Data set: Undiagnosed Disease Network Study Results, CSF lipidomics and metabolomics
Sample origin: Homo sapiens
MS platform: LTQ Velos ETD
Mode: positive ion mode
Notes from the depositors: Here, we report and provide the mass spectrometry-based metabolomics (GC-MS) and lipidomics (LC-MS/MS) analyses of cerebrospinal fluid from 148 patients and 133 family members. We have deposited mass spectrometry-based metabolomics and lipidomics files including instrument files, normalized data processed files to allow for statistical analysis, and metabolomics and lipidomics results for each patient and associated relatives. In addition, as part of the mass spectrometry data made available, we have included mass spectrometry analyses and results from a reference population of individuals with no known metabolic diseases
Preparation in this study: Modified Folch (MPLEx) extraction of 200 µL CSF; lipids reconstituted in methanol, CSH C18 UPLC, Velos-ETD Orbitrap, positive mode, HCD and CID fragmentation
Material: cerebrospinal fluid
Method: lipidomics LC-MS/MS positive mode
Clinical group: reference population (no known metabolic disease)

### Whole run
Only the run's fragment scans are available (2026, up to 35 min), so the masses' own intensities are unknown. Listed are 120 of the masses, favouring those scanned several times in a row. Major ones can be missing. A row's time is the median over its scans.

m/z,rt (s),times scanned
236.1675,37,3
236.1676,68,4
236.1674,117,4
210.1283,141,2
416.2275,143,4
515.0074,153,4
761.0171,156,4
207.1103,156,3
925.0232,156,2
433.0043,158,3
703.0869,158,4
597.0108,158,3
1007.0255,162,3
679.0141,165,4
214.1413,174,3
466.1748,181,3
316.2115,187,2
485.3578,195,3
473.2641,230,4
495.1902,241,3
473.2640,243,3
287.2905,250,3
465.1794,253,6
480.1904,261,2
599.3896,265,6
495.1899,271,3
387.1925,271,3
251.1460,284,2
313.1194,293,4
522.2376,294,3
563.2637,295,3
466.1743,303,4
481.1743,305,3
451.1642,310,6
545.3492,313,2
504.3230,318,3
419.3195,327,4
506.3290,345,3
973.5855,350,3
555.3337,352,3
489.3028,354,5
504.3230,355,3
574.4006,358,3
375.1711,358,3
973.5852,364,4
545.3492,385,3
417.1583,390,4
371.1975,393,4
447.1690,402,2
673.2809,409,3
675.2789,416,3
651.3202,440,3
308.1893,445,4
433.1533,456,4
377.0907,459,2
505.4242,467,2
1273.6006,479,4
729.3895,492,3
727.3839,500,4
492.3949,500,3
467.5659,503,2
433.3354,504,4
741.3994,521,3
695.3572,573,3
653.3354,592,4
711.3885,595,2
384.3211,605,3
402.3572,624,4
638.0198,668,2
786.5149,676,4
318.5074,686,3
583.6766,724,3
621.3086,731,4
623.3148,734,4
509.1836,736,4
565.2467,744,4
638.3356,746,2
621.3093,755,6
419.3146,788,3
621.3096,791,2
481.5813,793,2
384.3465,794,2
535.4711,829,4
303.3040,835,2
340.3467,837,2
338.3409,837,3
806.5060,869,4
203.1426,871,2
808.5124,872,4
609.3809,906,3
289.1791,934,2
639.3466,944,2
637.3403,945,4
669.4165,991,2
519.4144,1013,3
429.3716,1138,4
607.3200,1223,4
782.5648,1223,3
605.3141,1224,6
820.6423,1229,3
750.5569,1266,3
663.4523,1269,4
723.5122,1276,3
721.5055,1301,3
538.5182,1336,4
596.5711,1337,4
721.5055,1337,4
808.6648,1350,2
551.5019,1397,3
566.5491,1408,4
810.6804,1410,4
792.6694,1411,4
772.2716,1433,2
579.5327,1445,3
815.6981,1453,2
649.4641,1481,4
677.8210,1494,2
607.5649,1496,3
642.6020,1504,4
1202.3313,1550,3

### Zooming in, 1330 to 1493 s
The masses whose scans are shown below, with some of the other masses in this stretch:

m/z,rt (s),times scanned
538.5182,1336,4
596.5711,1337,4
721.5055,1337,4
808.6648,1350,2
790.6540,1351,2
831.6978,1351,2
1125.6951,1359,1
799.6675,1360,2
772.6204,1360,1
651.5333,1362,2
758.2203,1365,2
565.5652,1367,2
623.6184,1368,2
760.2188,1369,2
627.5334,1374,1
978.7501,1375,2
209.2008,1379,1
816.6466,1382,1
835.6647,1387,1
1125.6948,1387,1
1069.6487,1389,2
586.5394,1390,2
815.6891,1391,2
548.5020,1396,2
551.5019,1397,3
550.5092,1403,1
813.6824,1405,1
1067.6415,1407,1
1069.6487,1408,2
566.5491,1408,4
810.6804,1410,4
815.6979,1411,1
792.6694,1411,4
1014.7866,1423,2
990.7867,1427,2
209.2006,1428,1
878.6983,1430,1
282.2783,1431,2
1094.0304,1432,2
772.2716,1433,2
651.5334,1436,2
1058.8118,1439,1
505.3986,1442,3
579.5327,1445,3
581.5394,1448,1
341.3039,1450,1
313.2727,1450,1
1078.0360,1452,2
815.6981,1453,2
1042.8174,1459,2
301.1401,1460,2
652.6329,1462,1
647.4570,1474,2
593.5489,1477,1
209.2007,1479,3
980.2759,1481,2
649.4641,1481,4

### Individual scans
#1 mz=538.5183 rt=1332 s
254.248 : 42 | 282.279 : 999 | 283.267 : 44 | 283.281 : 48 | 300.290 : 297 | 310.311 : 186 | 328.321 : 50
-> C34H68NO3+; most likely C34H67NO3 as [M+H]+. No structure assigned. Class: Fatty Acyls.
Candidates for C34H67NO3 [M+H]+, with the chance of each: 2-(hexadecanoylamino)ethyl hexadecanoate, CCCCCCCCCCCCCCCC(=O)NCCOC(=O)CCCCCCCCCCCCCCC (25%); N-hexadecanoyl-N-(2-hydroxyethyl)hexadecanamide, CCCCCCCCCCCCCCCC(=O)N(CCO)C(=O)CCCCCCCCCCCCCCC (6%); something else (69%)
Annotated peaks: 254.248 = C16H32NO+; 282.279 = C18H36NO+; 300.290 = C18H38NO2+; 310.311 = C20H40NO+; 328.321 = C20H42NO2+

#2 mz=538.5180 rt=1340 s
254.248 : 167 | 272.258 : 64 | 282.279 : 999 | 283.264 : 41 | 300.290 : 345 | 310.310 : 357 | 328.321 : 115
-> C34H68NO3+; most likely C34H67NO3 as [M+H]+. No structure assigned.
Candidates for C34H67NO3 [M+H]+, with the chance of each: 2-(hexadecanoylamino)ethyl hexadecanoate, CCCCCCCCCCCCCCCC(=O)NCCOC(=O)CCCCCCCCCCCCCCC (25%); N-hexadecanoyl-N-(2-hydroxyethyl)hexadecanamide, CCCCCCCCCCCCCCCC(=O)N(CCO)C(=O)CCCCCCCCCCCCCCC (6%); something else (69%)
Annotated peaks: 254.248 = C16H32NO+; 272.258 = C16H34NO2+; 282.279 = C18H36NO+; 283.264 = C18H35O2+; 300.290 = C18H38NO2+; 310.310 = C20H40NO+; 328.321 = C20H42NO2+

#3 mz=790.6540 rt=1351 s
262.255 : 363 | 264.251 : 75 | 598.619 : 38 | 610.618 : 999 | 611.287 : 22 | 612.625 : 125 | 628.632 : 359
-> Tentatively the lipid HexCer 42:3;O2 (C48H89NO8, [M+H-H2O]+).
Annotated peaks: 262.255 = C18H32N+; 610.618 = C39H80NO3+ loss of C9H8O4

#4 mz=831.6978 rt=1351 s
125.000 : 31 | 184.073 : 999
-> Ion formula probably C47H96N2O7P+.
Annotated peaks: 184.073 = C5H15NO4P+

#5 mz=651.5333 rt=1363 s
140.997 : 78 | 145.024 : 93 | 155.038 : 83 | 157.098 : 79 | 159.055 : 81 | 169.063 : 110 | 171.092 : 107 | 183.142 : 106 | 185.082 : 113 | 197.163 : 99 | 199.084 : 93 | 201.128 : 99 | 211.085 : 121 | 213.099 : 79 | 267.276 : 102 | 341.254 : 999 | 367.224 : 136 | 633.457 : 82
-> The ion is C43H71O4+. A better scan would help confirm this. Much of the strong signal is not assigned to this ion.

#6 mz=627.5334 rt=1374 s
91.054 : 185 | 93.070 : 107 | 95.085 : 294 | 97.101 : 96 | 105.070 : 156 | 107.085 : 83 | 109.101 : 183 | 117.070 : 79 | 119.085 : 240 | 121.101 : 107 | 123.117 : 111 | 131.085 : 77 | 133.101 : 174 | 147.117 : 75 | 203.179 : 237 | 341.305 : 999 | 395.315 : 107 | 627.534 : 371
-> Ion formula probably C41H71O4+.
Annotated peaks: 91.054 = C7H7+; 93.070 = C7H9+; 95.085 = C7H11+; 97.101 = C7H13+; 105.070 = C8H9+; 107.085 = C8H11+; 109.101 = C8H13+; 117.070 = C9H9+; 119.085 = C9H11+; 121.101 = C9H13+; 123.117 = C9H15+; 131.085 = C10H11+; 133.101 = C10H13+; 147.117 = C11H15+; 203.179 = C15H23+; 341.305 = C21H41O3+; 395.315 = C24H43O4+; 627.534 = precursor

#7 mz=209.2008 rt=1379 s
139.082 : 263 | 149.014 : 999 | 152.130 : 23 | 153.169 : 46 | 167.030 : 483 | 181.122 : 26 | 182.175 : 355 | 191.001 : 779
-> The ion is C13H25N2+. A better scan would help confirm this. Much of the strong signal is not assigned to this ion.

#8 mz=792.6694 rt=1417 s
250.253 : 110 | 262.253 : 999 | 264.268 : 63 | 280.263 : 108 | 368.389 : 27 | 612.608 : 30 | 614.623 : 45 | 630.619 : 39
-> Tentatively the lipid HexCer 42:2;O2 (C48H91NO8, [M+H-H2O]+).
Annotated peaks: 250.253 = C17H32N+; 262.253 = C18H32N+; 264.268 = C18H34N+; 280.263 = C18H34NO+; 614.623 = C42H80NO+ loss of C6H10O6

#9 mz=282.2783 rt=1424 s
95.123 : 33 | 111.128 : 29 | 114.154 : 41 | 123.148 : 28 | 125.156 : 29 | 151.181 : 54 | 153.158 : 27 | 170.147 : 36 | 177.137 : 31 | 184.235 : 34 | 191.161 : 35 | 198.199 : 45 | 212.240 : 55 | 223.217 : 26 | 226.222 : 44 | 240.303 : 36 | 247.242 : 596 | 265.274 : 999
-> Ion formula probably C18H36NO+. A better scan would help confirm this.

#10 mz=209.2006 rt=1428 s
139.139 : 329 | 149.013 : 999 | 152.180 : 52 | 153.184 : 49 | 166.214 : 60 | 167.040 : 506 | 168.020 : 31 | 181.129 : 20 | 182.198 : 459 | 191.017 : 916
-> The ion is C13H25N2+. A better scan would help confirm this. Much of the strong signal is not assigned to this ion.

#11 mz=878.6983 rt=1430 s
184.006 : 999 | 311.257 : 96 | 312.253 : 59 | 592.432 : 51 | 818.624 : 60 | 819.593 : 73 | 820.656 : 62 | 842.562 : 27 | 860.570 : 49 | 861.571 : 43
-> Ion formula probably C52H97NO7P+. A better scan would help confirm this.
Annotated peaks: 311.257 = C19H35O3+; 312.253 = C18H34NO3+; 592.432 = C31H63NO7P+; 820.656 = C49H91NO6P+ loss of C3H6O

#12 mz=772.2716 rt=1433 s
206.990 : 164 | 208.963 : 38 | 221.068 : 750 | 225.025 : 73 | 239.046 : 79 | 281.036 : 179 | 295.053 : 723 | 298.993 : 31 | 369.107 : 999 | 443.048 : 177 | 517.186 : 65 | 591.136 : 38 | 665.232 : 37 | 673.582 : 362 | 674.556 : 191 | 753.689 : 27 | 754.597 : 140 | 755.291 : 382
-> Reads as siloxane background ion. A better scan would help confirm this.

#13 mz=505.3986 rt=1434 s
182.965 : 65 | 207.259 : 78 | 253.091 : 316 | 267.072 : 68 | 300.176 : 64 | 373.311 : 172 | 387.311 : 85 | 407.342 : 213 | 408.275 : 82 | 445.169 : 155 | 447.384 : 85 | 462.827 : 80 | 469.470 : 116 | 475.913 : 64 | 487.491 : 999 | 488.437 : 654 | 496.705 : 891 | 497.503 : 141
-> Ion formula probably C30H53N2O4+. A better scan would help confirm this.

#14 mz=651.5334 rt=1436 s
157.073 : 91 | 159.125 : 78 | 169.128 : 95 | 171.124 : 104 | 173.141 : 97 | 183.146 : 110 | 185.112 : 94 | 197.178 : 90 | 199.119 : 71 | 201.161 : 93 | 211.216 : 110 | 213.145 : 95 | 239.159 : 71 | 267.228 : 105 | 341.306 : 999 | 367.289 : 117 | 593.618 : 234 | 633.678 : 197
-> C43H71O4+; most likely C43H72O5 as [M+H-H2O]+. No structure assigned. A better scan would help confirm this.
Annotated peaks: 341.306 = C21H41O3+

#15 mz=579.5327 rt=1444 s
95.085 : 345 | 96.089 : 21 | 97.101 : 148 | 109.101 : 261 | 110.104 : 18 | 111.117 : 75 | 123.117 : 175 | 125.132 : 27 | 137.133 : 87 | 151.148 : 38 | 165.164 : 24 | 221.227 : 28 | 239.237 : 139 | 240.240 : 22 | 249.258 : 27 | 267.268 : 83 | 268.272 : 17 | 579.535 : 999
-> Ion formula probably C37H71O4+. A better scan would help confirm this.
Annotated peaks: 95.085 = C7H11+; 97.101 = C7H13+; 109.101 = C8H13+; 111.117 = C8H15+; 123.117 = C9H15+; 125.132 = C9H17+; 137.133 = C10H17+; 151.148 = C11H19+; 165.164 = C12H21+; 221.227 = C16H29+; 239.237 = C16H31O+; 249.258 = C18H33+; 267.268 = C18H35O+; 579.535 = precursor

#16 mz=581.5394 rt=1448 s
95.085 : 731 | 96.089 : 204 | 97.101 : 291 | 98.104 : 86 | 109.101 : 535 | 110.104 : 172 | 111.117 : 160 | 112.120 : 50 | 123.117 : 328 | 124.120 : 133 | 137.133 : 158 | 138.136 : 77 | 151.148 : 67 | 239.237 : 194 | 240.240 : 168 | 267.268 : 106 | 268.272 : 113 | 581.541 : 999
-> Small ions: 111.117 C8H15+, 97.101 C7H13+. No confident formula. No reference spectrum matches.

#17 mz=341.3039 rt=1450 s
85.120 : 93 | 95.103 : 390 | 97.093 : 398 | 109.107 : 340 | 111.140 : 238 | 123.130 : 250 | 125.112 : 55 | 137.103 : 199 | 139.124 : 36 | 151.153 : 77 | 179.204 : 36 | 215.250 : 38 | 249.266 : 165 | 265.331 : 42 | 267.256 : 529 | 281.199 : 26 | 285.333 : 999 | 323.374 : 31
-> Ion formula probably C21H41O3+. A better scan would help confirm this. Much of the strong signal is not assigned to this ion.

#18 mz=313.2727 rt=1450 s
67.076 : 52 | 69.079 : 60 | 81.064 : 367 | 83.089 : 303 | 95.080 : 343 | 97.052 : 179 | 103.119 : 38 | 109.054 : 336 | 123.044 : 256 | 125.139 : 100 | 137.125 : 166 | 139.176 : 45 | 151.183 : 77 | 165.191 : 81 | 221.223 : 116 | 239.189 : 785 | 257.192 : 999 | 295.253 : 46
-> Ion formula probably C19H37O3+. A better scan would help confirm this. Much of the strong signal is not assigned to this ion.

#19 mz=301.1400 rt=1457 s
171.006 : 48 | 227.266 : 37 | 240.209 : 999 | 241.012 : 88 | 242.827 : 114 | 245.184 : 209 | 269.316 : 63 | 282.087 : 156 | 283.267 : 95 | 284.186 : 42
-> The ion is C16H22NaO4+. This ion alone may not settle the call.

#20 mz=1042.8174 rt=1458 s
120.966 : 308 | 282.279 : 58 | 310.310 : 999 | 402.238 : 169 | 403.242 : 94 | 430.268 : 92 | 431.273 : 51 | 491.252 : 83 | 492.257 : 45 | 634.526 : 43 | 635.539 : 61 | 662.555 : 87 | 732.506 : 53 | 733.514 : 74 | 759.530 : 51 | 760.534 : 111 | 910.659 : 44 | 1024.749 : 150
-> Ion formula probably C63H113NO8P+.
Annotated peaks: 282.279 = C18H36NO+; 310.310 = C20H40NO+; 733.514 = C43H74O7P+; 759.530 = C45H76O7P+; 760.534 = C44H75NO7P+

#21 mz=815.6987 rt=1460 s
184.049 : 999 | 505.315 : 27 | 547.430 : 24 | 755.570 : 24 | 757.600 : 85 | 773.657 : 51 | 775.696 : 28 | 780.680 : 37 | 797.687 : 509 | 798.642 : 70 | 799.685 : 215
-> Ion formula probably C47H96N2O6P+. A better scan would help confirm this.

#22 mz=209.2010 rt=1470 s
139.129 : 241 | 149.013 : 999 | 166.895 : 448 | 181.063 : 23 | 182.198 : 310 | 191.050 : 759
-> Ion formula probably C13H25N2+. A better scan would help confirm this. Much of the strong signal is not assigned to this ion.

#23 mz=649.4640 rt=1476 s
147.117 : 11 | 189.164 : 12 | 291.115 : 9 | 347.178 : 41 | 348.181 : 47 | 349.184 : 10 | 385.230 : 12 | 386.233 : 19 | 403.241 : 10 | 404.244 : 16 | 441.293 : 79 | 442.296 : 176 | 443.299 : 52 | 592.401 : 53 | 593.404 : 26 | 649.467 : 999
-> C42H64O3P+; most likely C42H63O3P as [M+H]+. No structure assigned. The selected precursor is its M+2 isotope peak.

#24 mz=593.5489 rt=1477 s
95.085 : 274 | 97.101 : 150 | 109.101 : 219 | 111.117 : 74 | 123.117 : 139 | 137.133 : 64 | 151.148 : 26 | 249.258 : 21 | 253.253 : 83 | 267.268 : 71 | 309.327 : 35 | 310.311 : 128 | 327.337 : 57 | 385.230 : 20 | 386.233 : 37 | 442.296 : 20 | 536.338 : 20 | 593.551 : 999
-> Ion formula probably C38H73O4+.
Annotated peaks: 95.085 = C7H11+; 97.101 = C7H13+; 109.101 = C8H13+; 111.117 = C8H15+; 123.117 = C9H15+; 137.133 = C10H17+; 151.148 = C11H19+; 249.258 = C18H33+; 253.253 = C17H33O+; 267.268 = C18H35O+; 593.551 = precursor

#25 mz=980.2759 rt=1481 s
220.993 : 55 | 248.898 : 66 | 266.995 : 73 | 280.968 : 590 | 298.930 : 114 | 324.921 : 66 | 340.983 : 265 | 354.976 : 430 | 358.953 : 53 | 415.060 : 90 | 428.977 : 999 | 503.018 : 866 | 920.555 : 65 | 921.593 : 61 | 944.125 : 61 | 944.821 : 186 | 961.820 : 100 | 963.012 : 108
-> Reads as siloxane background ion. A better scan would help confirm this.

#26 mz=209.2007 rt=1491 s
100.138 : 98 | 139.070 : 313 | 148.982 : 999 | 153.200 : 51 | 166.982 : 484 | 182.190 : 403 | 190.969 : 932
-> The ion is C13H25N2+. A better scan would help confirm this. Much of the strong signal is not assigned to this ion.

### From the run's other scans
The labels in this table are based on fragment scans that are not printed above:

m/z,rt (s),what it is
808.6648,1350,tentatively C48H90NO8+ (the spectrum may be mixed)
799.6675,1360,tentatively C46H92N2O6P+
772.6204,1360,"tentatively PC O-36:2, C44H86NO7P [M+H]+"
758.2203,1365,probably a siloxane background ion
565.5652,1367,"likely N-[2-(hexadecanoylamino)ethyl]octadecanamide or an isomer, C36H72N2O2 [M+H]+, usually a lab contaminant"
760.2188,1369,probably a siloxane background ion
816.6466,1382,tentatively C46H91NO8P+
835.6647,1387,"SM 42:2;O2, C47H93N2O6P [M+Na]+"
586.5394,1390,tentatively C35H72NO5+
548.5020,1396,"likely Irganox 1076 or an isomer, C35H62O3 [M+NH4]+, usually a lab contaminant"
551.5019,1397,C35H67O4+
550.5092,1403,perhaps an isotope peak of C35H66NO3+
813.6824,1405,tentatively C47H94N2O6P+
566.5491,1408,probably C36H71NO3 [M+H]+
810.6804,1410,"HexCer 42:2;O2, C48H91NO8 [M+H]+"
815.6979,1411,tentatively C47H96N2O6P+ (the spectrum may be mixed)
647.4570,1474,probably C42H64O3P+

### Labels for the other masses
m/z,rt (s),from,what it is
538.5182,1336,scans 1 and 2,probably C34H67NO3 [M+H]+
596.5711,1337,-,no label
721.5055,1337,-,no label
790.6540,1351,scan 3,"tentatively HexCer 42:3;O2, C48H89NO8 [M+H-H2O]+"
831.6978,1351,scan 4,tentatively C47H96N2O7P+
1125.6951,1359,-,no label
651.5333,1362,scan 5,probably C43H71O4+ (the spectrum may be mixed)
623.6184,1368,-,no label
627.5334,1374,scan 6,tentatively C41H71O4+
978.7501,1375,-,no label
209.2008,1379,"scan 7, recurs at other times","probably C13H25N2+ (the spectrum may be mixed) (perhaps background, or a peak's tail)"
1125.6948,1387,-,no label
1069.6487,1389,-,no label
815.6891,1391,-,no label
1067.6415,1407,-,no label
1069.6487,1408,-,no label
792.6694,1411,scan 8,"tentatively HexCer 42:2;O2, C48H91NO8 [M+H-H2O]+"
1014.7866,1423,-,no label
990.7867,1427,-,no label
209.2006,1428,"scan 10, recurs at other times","probably C13H25N2+ (the spectrum may be mixed) (perhaps background, or a peak's tail)"
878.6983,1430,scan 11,tentatively C52H97NO7P+
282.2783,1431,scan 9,tentatively C18H36NO+
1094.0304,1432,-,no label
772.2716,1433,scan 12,probably a siloxane background ion
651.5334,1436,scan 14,probably C43H72O5 [M+H-H2O]+
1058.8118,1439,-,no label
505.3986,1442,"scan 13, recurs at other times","tentatively C30H53N2O4+ (perhaps background, or a peak's tail)"
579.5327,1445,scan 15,tentatively C37H71O4+
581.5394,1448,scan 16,no label
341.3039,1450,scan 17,tentatively C21H41O3+ (the spectrum may be mixed)
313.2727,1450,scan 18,tentatively C19H37O3+ (the spectrum may be mixed)
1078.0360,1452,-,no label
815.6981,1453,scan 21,tentatively C47H96N2O6P+
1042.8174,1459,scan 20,tentatively C63H113NO8P+
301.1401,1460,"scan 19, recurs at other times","probably C16H22NaO4+ (perhaps background, or a peak's tail)"
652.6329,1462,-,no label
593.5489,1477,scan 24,tentatively C38H73O4+
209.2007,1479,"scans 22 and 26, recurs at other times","tentatively C13H25N2+ (the spectrum may be mixed) (perhaps background, or a peak's tail)"
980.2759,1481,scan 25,probably a siloxane background ion
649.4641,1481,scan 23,perhaps an isotope peak of C42H64O3P+